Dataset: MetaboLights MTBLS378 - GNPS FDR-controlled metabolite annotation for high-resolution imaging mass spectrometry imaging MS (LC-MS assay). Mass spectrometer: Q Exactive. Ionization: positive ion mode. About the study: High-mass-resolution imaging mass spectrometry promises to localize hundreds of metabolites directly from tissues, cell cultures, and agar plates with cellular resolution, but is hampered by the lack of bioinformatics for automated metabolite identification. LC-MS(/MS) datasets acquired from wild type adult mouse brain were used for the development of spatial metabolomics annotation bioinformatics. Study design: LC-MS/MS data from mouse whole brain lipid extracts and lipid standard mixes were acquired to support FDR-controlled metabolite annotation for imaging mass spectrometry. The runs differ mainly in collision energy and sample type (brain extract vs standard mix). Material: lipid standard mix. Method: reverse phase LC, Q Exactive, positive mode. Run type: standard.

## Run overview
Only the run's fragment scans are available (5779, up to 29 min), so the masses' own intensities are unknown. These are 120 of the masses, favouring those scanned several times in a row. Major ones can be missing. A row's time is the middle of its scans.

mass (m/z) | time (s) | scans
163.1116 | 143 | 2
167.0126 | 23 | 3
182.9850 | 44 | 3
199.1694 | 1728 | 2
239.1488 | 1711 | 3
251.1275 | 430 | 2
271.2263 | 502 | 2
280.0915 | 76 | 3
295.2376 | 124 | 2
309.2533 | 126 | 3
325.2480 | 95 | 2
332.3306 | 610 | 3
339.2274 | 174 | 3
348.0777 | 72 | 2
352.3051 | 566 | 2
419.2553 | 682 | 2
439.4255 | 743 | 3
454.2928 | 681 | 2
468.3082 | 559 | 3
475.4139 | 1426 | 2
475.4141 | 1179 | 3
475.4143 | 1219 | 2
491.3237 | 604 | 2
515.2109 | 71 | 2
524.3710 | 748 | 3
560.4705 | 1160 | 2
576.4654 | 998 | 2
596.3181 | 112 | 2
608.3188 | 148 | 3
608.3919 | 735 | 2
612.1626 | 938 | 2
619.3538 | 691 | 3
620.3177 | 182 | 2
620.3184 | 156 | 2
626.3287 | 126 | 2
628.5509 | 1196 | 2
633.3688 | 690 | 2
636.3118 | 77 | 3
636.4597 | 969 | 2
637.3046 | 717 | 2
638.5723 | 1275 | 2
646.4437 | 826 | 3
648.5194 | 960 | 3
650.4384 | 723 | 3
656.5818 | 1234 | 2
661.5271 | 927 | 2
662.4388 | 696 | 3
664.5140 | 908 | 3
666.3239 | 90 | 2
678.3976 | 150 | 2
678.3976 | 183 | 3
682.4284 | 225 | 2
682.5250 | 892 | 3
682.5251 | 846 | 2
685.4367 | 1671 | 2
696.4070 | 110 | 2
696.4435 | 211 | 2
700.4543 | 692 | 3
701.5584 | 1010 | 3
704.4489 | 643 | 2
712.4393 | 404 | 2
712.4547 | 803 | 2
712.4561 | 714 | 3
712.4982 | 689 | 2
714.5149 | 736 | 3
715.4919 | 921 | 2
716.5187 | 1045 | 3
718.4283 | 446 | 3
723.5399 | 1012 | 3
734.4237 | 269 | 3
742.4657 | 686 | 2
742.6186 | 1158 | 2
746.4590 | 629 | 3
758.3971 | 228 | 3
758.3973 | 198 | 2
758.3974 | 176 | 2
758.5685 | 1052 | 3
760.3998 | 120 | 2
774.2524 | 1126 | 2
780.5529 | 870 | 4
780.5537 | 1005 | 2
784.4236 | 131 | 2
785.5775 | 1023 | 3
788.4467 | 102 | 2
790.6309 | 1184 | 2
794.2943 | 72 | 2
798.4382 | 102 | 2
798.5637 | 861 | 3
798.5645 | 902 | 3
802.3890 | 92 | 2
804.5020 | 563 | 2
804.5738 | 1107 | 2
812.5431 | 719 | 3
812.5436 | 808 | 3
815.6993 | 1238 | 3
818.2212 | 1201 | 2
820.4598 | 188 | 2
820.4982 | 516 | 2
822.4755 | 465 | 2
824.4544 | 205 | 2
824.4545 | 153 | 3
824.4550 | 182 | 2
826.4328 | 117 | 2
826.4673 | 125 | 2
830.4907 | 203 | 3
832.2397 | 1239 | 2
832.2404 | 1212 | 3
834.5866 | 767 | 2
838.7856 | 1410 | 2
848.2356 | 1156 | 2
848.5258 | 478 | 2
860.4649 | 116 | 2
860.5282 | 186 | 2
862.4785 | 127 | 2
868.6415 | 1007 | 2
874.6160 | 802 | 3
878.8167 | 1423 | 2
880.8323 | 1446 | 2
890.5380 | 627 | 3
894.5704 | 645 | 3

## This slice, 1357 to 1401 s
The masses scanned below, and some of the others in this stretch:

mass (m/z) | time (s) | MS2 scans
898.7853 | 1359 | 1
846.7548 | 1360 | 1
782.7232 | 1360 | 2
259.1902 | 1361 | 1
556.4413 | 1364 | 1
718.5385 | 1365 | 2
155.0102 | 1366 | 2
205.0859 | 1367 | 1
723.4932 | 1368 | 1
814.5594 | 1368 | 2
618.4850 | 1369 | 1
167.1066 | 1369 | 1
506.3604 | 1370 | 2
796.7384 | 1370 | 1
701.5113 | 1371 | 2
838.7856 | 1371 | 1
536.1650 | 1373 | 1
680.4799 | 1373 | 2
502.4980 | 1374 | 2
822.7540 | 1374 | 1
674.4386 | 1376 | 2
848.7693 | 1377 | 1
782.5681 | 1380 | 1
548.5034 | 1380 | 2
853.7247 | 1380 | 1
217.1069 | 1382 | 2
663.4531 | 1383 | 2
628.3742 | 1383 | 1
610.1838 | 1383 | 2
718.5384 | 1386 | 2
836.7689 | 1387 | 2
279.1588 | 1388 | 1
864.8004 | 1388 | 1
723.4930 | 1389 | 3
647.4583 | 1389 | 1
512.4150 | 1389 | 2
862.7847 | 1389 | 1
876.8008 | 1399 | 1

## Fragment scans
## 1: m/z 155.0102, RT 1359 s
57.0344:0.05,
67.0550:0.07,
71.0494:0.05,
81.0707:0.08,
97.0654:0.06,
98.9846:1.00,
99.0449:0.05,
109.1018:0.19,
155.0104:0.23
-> The ion is C3H8O5P+. This scan alone may not settle the call. Estimated probability 0.97.
Peak formulas, by exact mass:
  m/z 57.0344 C3H5O+ (H3PO4 lost)
  m/z 98.9846 H4O4P+ (C3H4O lost)
  m/z 155.0104 C3H8O5P+ precursor

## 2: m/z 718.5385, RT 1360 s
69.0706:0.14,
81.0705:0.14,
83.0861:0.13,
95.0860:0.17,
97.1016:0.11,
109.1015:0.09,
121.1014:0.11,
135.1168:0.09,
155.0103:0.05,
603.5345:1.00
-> The ion is C39H77NO8P+.

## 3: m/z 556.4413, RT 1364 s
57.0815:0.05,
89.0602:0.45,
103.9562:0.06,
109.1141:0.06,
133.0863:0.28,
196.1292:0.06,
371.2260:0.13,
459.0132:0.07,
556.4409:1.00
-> Likely Octaethylene glycol monododecyl ether, CCCCCCCCCCCCOCCOCCOCCOCCOCCOCCOCCOCCO or a close isomer (C28H58O9, [M+NH4]+). This scan alone may not settle the call. Estimated probability 0.70.
Peak formulas, by exact mass:
  m/z 89.0602 C4H9O2+
  m/z 133.0863 C6H13O3+
  m/z 556.4409 C28H62NO9+ precursor

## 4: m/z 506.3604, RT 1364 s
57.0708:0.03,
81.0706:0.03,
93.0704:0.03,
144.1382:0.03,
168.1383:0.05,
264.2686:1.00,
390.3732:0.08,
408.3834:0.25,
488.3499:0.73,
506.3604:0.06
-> The ion is C26H53NO6P+.

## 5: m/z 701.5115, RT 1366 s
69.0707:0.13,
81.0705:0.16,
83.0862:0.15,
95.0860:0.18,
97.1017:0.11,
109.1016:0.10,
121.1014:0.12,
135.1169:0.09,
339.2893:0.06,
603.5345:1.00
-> The ion is C39H74O8P+.

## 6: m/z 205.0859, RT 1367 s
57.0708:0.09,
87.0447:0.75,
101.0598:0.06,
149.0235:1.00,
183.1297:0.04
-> Likely Monobutyl phthalate, CCCCOC(=O)c1ccccc1C(=O)O or a close isomer (C12H14O4, [M+H-H2O]+). Estimated probability 0.80.
Possible structures for C12H14O4 [M+H-H2O]+ (probability):
  37% Monobutyl phthalate, CCCCOC(=O)c1ccccc1C(=O)O
  63% not listed
Peak formulas, by exact mass:
  m/z 57.0708 C4H9+
  m/z 87.0447 C4H7O2+
  m/z 101.0598 C5H9O2+
  m/z 149.0235 C8H5O3+ (C4H8 lost)

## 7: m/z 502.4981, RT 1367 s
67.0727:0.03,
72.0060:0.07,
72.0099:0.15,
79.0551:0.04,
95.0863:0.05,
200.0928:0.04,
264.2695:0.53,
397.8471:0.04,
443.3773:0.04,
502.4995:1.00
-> Best ion formula, uncertain: C34H64NO+. Estimated probability 0.74.
Possible structures for C34H63NO [M+H]+ (probability):
  12% N-[(Z)-hexadec-9-enyl]octadeca-9,12-dienamide, CCCCCC=CCC=CCCCCCCCC(=O)NCCCCCCCCC=CCCCCCC
  88% not listed
Peak formulas, by exact mass:
  m/z 79.0551 C6H7+
  m/z 95.0863 C7H11+
  m/z 264.2695 C18H34N+
  m/z 502.4995 C34H64NO+ precursor

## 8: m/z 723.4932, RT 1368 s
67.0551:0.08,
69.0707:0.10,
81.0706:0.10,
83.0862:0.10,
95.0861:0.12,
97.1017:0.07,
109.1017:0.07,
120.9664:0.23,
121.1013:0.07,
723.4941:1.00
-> Best ion formula, uncertain: C39H73NaO8P+. Estimated probability 0.81.
Peak formulas, by exact mass:
  m/z 67.0551 C5H7+
  m/z 69.0707 C5H9+
  m/z 81.0706 C6H9+
  m/z 83.0862 C6H11+
  m/z 95.0861 C7H11+
  m/z 97.1017 C7H13+
  m/z 109.1017 C8H13+
  m/z 121.1013 C9H13+
  m/z 723.4941 C39H73NaO8P+ precursor

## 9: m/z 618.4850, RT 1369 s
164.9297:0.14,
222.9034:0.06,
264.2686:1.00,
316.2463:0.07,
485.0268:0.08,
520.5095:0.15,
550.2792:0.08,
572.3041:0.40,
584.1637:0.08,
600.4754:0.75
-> Likely the lipid CerP 34:1;O2 (C34H68NO6P, [M+H]+). This scan alone may not settle the call. Estimated probability 0.73.
Peak formulas, by exact mass:
  m/z 264.2686 C18H34N+
  m/z 520.5095 C34H66NO2+ (H3PO4 lost)
  m/z 600.4754 C34H67NO5P+ (H2O lost)

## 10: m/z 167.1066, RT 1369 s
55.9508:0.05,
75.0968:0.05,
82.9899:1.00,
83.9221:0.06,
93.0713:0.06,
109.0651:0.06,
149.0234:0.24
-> Best ion formula, uncertain: C10H15O2+. This scan alone may not settle the call. Much of the strong signal is not assigned to this ion.

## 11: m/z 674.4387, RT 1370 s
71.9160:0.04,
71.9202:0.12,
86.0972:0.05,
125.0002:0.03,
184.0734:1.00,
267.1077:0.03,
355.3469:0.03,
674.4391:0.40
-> Best ion formula, uncertain: C35H65NO9P+. Estimated probability 0.90.
Peak formulas, by exact mass:
  m/z 86.0972 C5H12N+
  m/z 674.4391 C35H65NO9P+ precursor

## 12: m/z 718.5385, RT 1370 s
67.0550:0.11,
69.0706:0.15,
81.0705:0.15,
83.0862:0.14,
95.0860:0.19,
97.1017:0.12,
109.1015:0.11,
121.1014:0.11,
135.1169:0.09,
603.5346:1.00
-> The ion is C39H77NO8P+. Estimated probability 0.99. Likely class: Glycerophospholipids.
Peak formulas, by exact mass:
  m/z 67.0550 C5H7+
  m/z 69.0706 C5H9+
  m/z 81.0705 C6H9+
  m/z 83.0862 C6H11+
  m/z 95.0860 C7H11+
  m/z 97.1017 C7H13+
  m/z 109.1015 C8H13+
  m/z 121.1014 C9H13+
  m/z 135.1169 C10H15+

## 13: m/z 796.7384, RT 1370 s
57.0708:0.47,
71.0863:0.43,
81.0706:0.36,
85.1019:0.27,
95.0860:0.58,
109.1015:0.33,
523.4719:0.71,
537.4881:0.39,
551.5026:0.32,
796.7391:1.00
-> Lipid: TG 46:0 (C49H94O6, [M+NH4]+).
Peak formulas, by exact mass:
  m/z 57.0708 C4H9+
  m/z 71.0863 C5H11+
  m/z 81.0706 C6H9+
  m/z 85.1019 C6H13+
  m/z 95.0860 C7H11+
  m/z 109.1015 C8H13+
  m/z 537.4881 C34H65O4+
  m/z 796.7391 C49H98NO6+ precursor

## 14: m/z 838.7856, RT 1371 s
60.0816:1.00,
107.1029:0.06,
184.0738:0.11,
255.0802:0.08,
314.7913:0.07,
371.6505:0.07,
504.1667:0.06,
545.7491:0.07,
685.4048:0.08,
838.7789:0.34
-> Best ion formula, uncertain: C52H104NO6+. Estimated probability 0.74.
Peak formulas, by exact mass:
  m/z 60.0816 C3H10N+

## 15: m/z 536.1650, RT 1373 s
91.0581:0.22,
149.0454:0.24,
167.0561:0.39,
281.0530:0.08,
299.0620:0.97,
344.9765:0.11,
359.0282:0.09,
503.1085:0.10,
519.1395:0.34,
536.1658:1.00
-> Reads as siloxane background ion. Estimated probability 0.95.

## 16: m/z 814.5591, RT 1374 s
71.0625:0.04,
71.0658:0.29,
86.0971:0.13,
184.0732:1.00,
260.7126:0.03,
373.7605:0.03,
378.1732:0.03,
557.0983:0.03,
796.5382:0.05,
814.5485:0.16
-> Best ion formula, uncertain: C44H81NO10P+. Estimated probability 0.86. Likely class: Glycerophospholipids.
Possible structures (probability):
  20% p-isopgf2-pc, CCCCCCCCCCCCCCCC(=O)OCC(COP(=O)([O-])OCC[N+](C)(C)C)OC(=O)CCCC=CCC1C(O)CC(O)C1C=CC(O)CCCCC as [M+H-H2O]+
  8% CCCCCCCCCCCCCCC=COCC(COP(=O)([O-])OCC[N+](C)(C)C)OC(=O)CCCC=CCC1C(O)CC(=O)C1C=CC(O)CCCCC as [M+H]+
  5% CCCCCCCCCCCCCCC=COCC(COP(=O)([O-])OCC[N+](C)(C)C)OC(=O)CCCC=CCC1C(=O)CC(O)C1C=CC(O)CCCCC as [M+H]+
  67% not listed
Peak formulas, by exact mass:
  m/z 86.0971 C5H12N+

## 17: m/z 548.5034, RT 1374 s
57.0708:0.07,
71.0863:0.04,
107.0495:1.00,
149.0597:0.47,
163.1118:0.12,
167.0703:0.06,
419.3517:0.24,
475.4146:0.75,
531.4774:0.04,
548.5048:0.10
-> Likely Irganox 1076, CCCCCCCCCCCCCCCCCCOC(=O)CCc1cc(C(C)(C)C)c(O)c(C(C)(C)C)c1 or a close isomer (C35H62O3, [M+NH4]+). Estimated probability 0.72.
Peak formulas, by exact mass:
  m/z 57.0708 C4H9+
  m/z 71.0863 C5H11+
  m/z 107.0495 C7H7O+
  m/z 149.0597 C9H9O2+
  m/z 163.1118 C11H15O+
  m/z 167.0703 C9H11O3+
  m/z 475.4146 C31H55O3+ (C4H11N lost)
  m/z 531.4774 C35H63O3+ (NH3 lost)
  m/z 548.5048 C35H66NO3+ precursor

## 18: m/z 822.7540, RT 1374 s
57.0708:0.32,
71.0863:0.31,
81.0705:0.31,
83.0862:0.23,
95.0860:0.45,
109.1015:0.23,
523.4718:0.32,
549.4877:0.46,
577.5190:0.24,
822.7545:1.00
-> Level 3: TG 48:1 | C51H96O6 | [M+NH4]+. Sum composition; the individual chains are not resolved.
Peak formulas, by exact mass:
  m/z 57.0708 C4H9+
  m/z 71.0863 C5H11+
  m/z 81.0705 C6H9+
  m/z 83.0862 C6H11+
  m/z 95.0860 C7H11+
  m/z 109.1015 C8H13+
  m/z 577.5190 C37H69O4+
  m/z 822.7545 C51H100NO6+ precursor

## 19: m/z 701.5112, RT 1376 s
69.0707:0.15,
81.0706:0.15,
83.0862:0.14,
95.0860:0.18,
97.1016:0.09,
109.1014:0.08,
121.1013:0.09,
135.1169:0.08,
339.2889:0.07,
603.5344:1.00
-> The ion is C39H74O8P+.

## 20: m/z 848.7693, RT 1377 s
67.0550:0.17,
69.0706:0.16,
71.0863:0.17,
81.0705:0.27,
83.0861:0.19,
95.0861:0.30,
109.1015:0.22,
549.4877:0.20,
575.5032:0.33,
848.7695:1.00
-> Level 3: TG 50:2 | C53H98O6 | [M+NH4]+.
Peak formulas, by exact mass:
  m/z 67.0550 C5H7+
  m/z 69.0706 C5H9+
  m/z 71.0863 C5H11+
  m/z 81.0705 C6H9+
  m/z 83.0861 C6H11+
  m/z 95.0861 C7H11+
  m/z 109.1015 C8H13+
  m/z 848.7695 C53H102NO6+ precursor

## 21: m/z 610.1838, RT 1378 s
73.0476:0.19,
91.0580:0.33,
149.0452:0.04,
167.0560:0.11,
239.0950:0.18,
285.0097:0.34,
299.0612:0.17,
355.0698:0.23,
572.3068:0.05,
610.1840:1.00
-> Reads as siloxane background ion. Estimated probability 0.95.

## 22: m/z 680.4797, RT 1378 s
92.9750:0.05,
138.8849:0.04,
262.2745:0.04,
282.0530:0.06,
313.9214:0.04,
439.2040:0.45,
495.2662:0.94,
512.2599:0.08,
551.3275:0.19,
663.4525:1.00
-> The ion is C42H67NO4P+. This ion alone may not settle the call. Estimated probability 0.93.
Peak formulas, by exact mass:
  m/z 92.9750 CH2O3P+
  m/z 439.2040 C26H32O4P+
  m/z 495.2662 C30H40O4P+

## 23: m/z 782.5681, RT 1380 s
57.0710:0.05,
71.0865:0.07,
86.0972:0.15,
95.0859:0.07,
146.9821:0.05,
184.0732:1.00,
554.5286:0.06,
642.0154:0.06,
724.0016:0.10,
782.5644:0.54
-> Small ions: 95.0859 C7H11+, 86.0972 C5H12N+, 71.0865 C5H11+. Formula: undetermined. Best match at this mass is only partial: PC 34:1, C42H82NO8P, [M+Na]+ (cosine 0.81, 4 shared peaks).

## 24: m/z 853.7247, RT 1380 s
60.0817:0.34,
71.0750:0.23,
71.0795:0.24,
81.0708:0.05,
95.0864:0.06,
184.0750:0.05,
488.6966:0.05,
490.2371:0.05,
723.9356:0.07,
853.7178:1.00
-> Appears at about the same time as scan 20, and together they fit one molecule, C53H98O6, as [M+NH4]+ there and [M+Na]+ here. Going by this scan only: Small ions: 95.0864 C7H11+, 81.0708 C6H9+. Formula: undetermined. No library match.

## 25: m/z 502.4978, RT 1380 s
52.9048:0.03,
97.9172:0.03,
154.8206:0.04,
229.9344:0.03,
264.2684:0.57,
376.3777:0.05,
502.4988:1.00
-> Best ion formula, uncertain: C34H64NO+.

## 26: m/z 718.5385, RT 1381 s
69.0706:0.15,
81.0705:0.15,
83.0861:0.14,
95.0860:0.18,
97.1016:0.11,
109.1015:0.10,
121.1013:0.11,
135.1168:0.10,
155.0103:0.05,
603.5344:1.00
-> The ion is C39H77NO8P+.

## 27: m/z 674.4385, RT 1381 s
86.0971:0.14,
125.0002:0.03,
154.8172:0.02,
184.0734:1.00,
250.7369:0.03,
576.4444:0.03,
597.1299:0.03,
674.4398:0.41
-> Best ion formula, uncertain: C35H65NO9P+. Estimated probability 0.90.
Peak formulas, by exact mass:
  m/z 86.0971 C5H12N+
  m/z 674.4398 C35H65NO9P+ precursor

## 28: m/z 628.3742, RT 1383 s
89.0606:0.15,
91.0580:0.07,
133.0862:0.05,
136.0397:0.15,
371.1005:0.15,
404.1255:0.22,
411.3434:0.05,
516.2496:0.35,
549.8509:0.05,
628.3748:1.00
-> [M+H]+ of C38H49N3O5; a weak lead is Bemotrizinol, CCCCC(CC)COc1ccc(-c2nc(-c3ccc(OC)cc3)nc(-c3ccc(OCC(CC)CCCC)cc3O)n2)c(O)c1 or something close to it. The call may need more than this one scan. Estimated probability 0.62.
Possible structures for C38H49N3O5 [M+H]+ (probability):
  31% Bemotrizinol, CCCCC(CC)COc1ccc(-c2nc(-c3ccc(OC)cc3)nc(-c3ccc(OCC(CC)CCCC)cc3O)n2)c(O)c1
  69% not listed
Peak formulas, by exact mass:
  m/z 136.0397 C7H6NO2+
  m/z 404.1255 C22H18N3O5+
  m/z 516.2496 C30H34N3O5+
  m/z 628.3748 C38H50N3O5+ precursor

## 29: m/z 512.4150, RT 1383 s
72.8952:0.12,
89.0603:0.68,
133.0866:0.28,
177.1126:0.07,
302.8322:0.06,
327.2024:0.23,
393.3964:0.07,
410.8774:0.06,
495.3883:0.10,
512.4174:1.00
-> Best ion formula, uncertain: C26H58NO8+. This scan alone may not settle the call. Estimated probability 0.78.
Possible structures for C26H54O8 [M+NH4]+ (probability):
  11% Dodecylheptaglycol, CCCCCCCCCCCCOCCOCCOCCOCCOCCOCCOCCO
  3% CCCCCCCCCCC(C)OCCOCCOCCOCCOCCOCCOCCO (in silico)
  86% not listed
Peak formulas, by exact mass:
  m/z 89.0603 C4H9O2+
  m/z 133.0866 C6H13O3+
  m/z 177.1126 C8H17O4+
  m/z 327.2024 C14H31O8+
  m/z 512.4174 C26H58NO8+ precursor

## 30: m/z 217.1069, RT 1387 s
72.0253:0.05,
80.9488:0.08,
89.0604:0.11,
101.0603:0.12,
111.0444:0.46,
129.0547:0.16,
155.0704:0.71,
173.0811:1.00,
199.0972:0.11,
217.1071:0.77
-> The ion is C10H17O5+. This scan alone may not settle the call. Estimated probability 0.97.
Peak formulas, by exact mass:
  m/z 89.0604 C4H9O2+
  m/z 101.0603 C5H9O2+
  m/z 111.0444 C6H7O2+
  m/z 129.0547 C6H9O3+ (C4H8O2 lost)
  m/z 155.0704 C8H11O3+ (C2H6O2 lost)
  m/z 173.0811 C8H13O4+ (C2H4O lost)
  m/z 199.0972 C10H15O4+ (H2O lost)
  m/z 217.1071 C10H17O5+ precursor

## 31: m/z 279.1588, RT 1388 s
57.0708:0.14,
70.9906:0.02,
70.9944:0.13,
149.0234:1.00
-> [M+H]+ of C16H22O4; a weak lead is Dibutyl phthalate, CCCCOC(=O)c1ccccc1C(=O)OCCCC or something close to it. Estimated probability 0.62.
Possible structures for C16H22O4 [M+H]+ (probability):
  41% Dibutyl phthalate, CCCCOC(=O)c1ccccc1C(=O)OCCCC
  9% Butyl isobutyl phthalate, CCCCOC(=O)c1ccccc1C(=O)OCC(C)C
  8% Diisobutyl phthalate, CC(C)COC(=O)c1ccccc1C(=O)OCC(C)C
  7% Octyl hydrogen phthalate, CCCCCCCCOC(=O)c1ccccc1C(=O)O
  35% not listed
Peak formulas, by exact mass:
  m/z 57.0708 C4H9+
  m/z 149.0234 C8H5O3+

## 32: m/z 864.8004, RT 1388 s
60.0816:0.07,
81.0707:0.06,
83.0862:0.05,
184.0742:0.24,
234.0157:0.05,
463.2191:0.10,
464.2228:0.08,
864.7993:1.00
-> Small ions: 83.0862 C6H11+, 81.0707 C6H9+, 60.0816 C3H10N+. Formula: undetermined. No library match.

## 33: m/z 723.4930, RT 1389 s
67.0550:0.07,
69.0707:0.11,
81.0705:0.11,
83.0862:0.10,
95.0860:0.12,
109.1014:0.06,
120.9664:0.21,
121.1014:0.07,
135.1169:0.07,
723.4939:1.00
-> Best ion formula, uncertain: C39H73NaO8P+. Estimated probability 0.81. Likely class: Glycerophospholipids.
Peak formulas, by exact mass:
  m/z 67.0550 C5H7+
  m/z 69.0707 C5H9+
  m/z 81.0705 C6H9+
  m/z 83.0862 C6H11+
  m/z 95.0860 C7H11+
  m/z 109.1014 C8H13+
  m/z 121.1014 C9H13+
  m/z 135.1169 C10H15+
  m/z 723.4939 C39H73NaO8P+ precursor

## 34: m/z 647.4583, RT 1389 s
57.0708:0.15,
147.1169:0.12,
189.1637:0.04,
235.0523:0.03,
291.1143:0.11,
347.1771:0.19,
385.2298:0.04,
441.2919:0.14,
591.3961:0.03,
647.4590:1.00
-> [M+H]+ of C42H63O3P; a weak lead is Irgafos 168, CC(C)(C)c1ccc(OP(Oc2ccc(C(C)(C)C)cc2C(C)(C)C)Oc2ccc(C(C)(C)C)cc2C(C)(C)C)c(C(C)(C)C)c1 or something close to it. Estimated probability 0.61.
Possible structures for C42H63O3P [M+H]+ (probability):
  50% Irgafos 168, CC(C)(C)c1ccc(OP(Oc2ccc(C(C)(C)C)cc2C(C)(C)C)Oc2ccc(C(C)(C)C)cc2C(C)(C)C)c(C(C)(C)C)c1
  4% tris(3,5-ditert-butylphenyl) phosphite, CC(C)(C)c1cc(OP(Oc2cc(C(C)(C)C)cc(C(C)(C)C)c2)Oc2cc(C(C)(C)C)cc(C(C)(C)C)c2)cc(C(C)(C)C)c1
  46% not listed
Peak formulas, by exact mass:
  m/z 57.0708 C4H9+
  m/z 147.1169 C11H15+
  m/z 189.1637 C14H21+
  m/z 235.0523 C12H12O3P+
  m/z 347.1771 C20H28O3P+
  m/z 647.4590 C42H64O3P+ precursor

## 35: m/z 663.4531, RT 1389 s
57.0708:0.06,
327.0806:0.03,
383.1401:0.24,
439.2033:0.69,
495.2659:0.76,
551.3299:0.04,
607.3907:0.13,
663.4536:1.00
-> The ion is C42H64O4P+.

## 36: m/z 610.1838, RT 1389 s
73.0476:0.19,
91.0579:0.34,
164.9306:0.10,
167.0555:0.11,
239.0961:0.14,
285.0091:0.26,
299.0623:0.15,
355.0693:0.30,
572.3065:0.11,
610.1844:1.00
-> Reads as siloxane background ion. Estimated probability 0.95.

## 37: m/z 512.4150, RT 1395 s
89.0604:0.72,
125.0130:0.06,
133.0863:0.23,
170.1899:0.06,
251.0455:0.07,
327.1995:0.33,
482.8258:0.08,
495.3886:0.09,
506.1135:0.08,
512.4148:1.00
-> Best ion formula, uncertain: C26H58NO8+. This scan alone may not settle the call. Estimated probability 0.78.
Possible structures for C26H54O8 [M+NH4]+ (probability):
  11% Dodecylheptaglycol, CCCCCCCCCCCCOCCOCCOCCOCCOCCOCCOCCO
  3% CCCCCCCCCCC(C)OCCOCCOCCOCCOCCOCCOCCO (in silico)
  86% not listed
Peak formulas, by exact mass:
  m/z 89.0604 C4H9O2+
  m/z 133.0863 C6H13O3+
  m/z 512.4148 C26H58NO8+ precursor

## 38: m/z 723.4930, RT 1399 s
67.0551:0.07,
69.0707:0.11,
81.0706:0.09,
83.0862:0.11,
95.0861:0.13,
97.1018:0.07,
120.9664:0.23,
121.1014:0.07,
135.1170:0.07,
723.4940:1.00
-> Best ion formula, uncertain: C39H73NaO8P+. Estimated probability 0.81.
Peak formulas, by exact mass:
  m/z 67.0551 C5H7+
  m/z 69.0707 C5H9+
  m/z 81.0706 C6H9+
  m/z 83.0862 C6H11+
  m/z 95.0861 C7H11+
  m/z 97.1018 C7H13+
  m/z 121.1014 C9H13+
  m/z 135.1170 C10H15+
  m/z 723.4940 C39H73NaO8P+ precursor

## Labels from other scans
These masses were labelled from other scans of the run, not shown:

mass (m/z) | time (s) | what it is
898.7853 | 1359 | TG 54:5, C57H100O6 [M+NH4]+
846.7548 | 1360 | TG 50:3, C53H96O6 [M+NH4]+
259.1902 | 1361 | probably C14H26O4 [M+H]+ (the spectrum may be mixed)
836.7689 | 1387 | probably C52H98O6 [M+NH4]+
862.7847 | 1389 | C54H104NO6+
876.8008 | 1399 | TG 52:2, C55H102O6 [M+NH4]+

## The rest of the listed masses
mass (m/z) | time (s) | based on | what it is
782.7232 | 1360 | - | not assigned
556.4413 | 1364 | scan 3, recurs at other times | likely Octaethylene glycol monododecyl ether or an isomer, C28H58O9 [M+NH4]+, usually a lab contaminant (perhaps background, or a peak's tail)
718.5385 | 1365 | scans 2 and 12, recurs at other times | probably C39H77NO8P+ (perhaps background, or a peak's tail)
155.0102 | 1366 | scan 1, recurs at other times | probably C3H8O5P+ (perhaps background, or a peak's tail)
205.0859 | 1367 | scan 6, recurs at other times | likely Monobutyl phthalate or an isomer, C12H14O4 [M+H-H2O]+, usually a lab contaminant (perhaps background, or a peak's tail)
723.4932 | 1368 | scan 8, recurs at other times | tentatively C39H73NaO8P+ (perhaps background, or a peak's tail)
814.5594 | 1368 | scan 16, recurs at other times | tentatively C44H81NO10P+ (perhaps background, or a peak's tail)
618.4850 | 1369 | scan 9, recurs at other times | likely CerP 34:1;O2, C34H68NO6P [M+H]+ (perhaps background, or a peak's tail)
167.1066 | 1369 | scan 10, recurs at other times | tentatively C10H15O2+ (the spectrum may be mixed) (perhaps background, or a peak's tail)
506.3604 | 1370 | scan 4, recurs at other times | probably C26H53NO6P+ (perhaps background, or a peak's tail)
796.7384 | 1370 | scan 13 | TG 46:0, C49H94O6 [M+NH4]+
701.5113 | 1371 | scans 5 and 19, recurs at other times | probably C39H74O8P+ (perhaps background, or a peak's tail)
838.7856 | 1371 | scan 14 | tentatively C52H104NO6+
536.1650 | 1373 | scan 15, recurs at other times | probably a siloxane background ion (perhaps background, or a peak's tail)
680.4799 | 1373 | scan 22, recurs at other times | probably C42H67NO4P+ (perhaps background, or a peak's tail)
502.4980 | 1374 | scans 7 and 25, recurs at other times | tentatively C34H64NO+ (perhaps background, or a peak's tail)
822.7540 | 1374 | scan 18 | TG 48:1, C51H96O6 [M+NH4]+
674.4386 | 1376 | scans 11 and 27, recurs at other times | tentatively C35H65NO9P+ (perhaps background, or a peak's tail)
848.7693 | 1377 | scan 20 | TG 50:2, C53H98O6 [M+NH4]+
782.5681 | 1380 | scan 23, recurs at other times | not assigned (perhaps background, or a peak's tail)
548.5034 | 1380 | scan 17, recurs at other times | likely Irganox 1076 or an isomer, C35H62O3 [M+NH4]+, usually a lab contaminant (perhaps background, or a peak's tail)
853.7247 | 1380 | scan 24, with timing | probably [M+Na]+ of the molecule that gives 848.7693 (TG 50:2)
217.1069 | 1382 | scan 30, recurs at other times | probably C10H17O5+ (perhaps background, or a peak's tail)
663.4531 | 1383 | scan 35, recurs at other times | probably C42H64O4P+ (perhaps background, or a peak's tail)
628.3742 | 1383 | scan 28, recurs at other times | tentatively Bemotrizinol or an isomer, C38H49N3O5 [M+H]+, usually a lab contaminant (perhaps background, or a peak's tail)
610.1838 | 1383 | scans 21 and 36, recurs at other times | probably a siloxane background ion (perhaps background, or a peak's tail)
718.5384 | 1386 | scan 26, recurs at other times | probably C39H77NO8P+ (perhaps background, or a peak's tail)
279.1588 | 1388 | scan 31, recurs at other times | tentatively Dibutyl phthalate or an isomer, C16H22O4 [M+H]+, usually a lab contaminant (perhaps background, or a peak's tail)
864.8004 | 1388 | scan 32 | not assigned
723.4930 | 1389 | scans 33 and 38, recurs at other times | tentatively C39H73NaO8P+ (perhaps background, or a peak's tail)
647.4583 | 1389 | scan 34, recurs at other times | tentatively Irgafos 168 or an isomer, C42H63O3P [M+H]+, usually a lab contaminant (perhaps background, or a peak's tail)
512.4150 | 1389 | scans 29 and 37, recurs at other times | tentatively C26H58NO8+ (perhaps background, or a peak's tail)

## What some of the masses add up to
- At 1377 s, 2 masses probably come from one molecule, TG 50:2 (C53H98O6): 848.7693 [M+NH4]+ and 853.7247 [M+Na]+.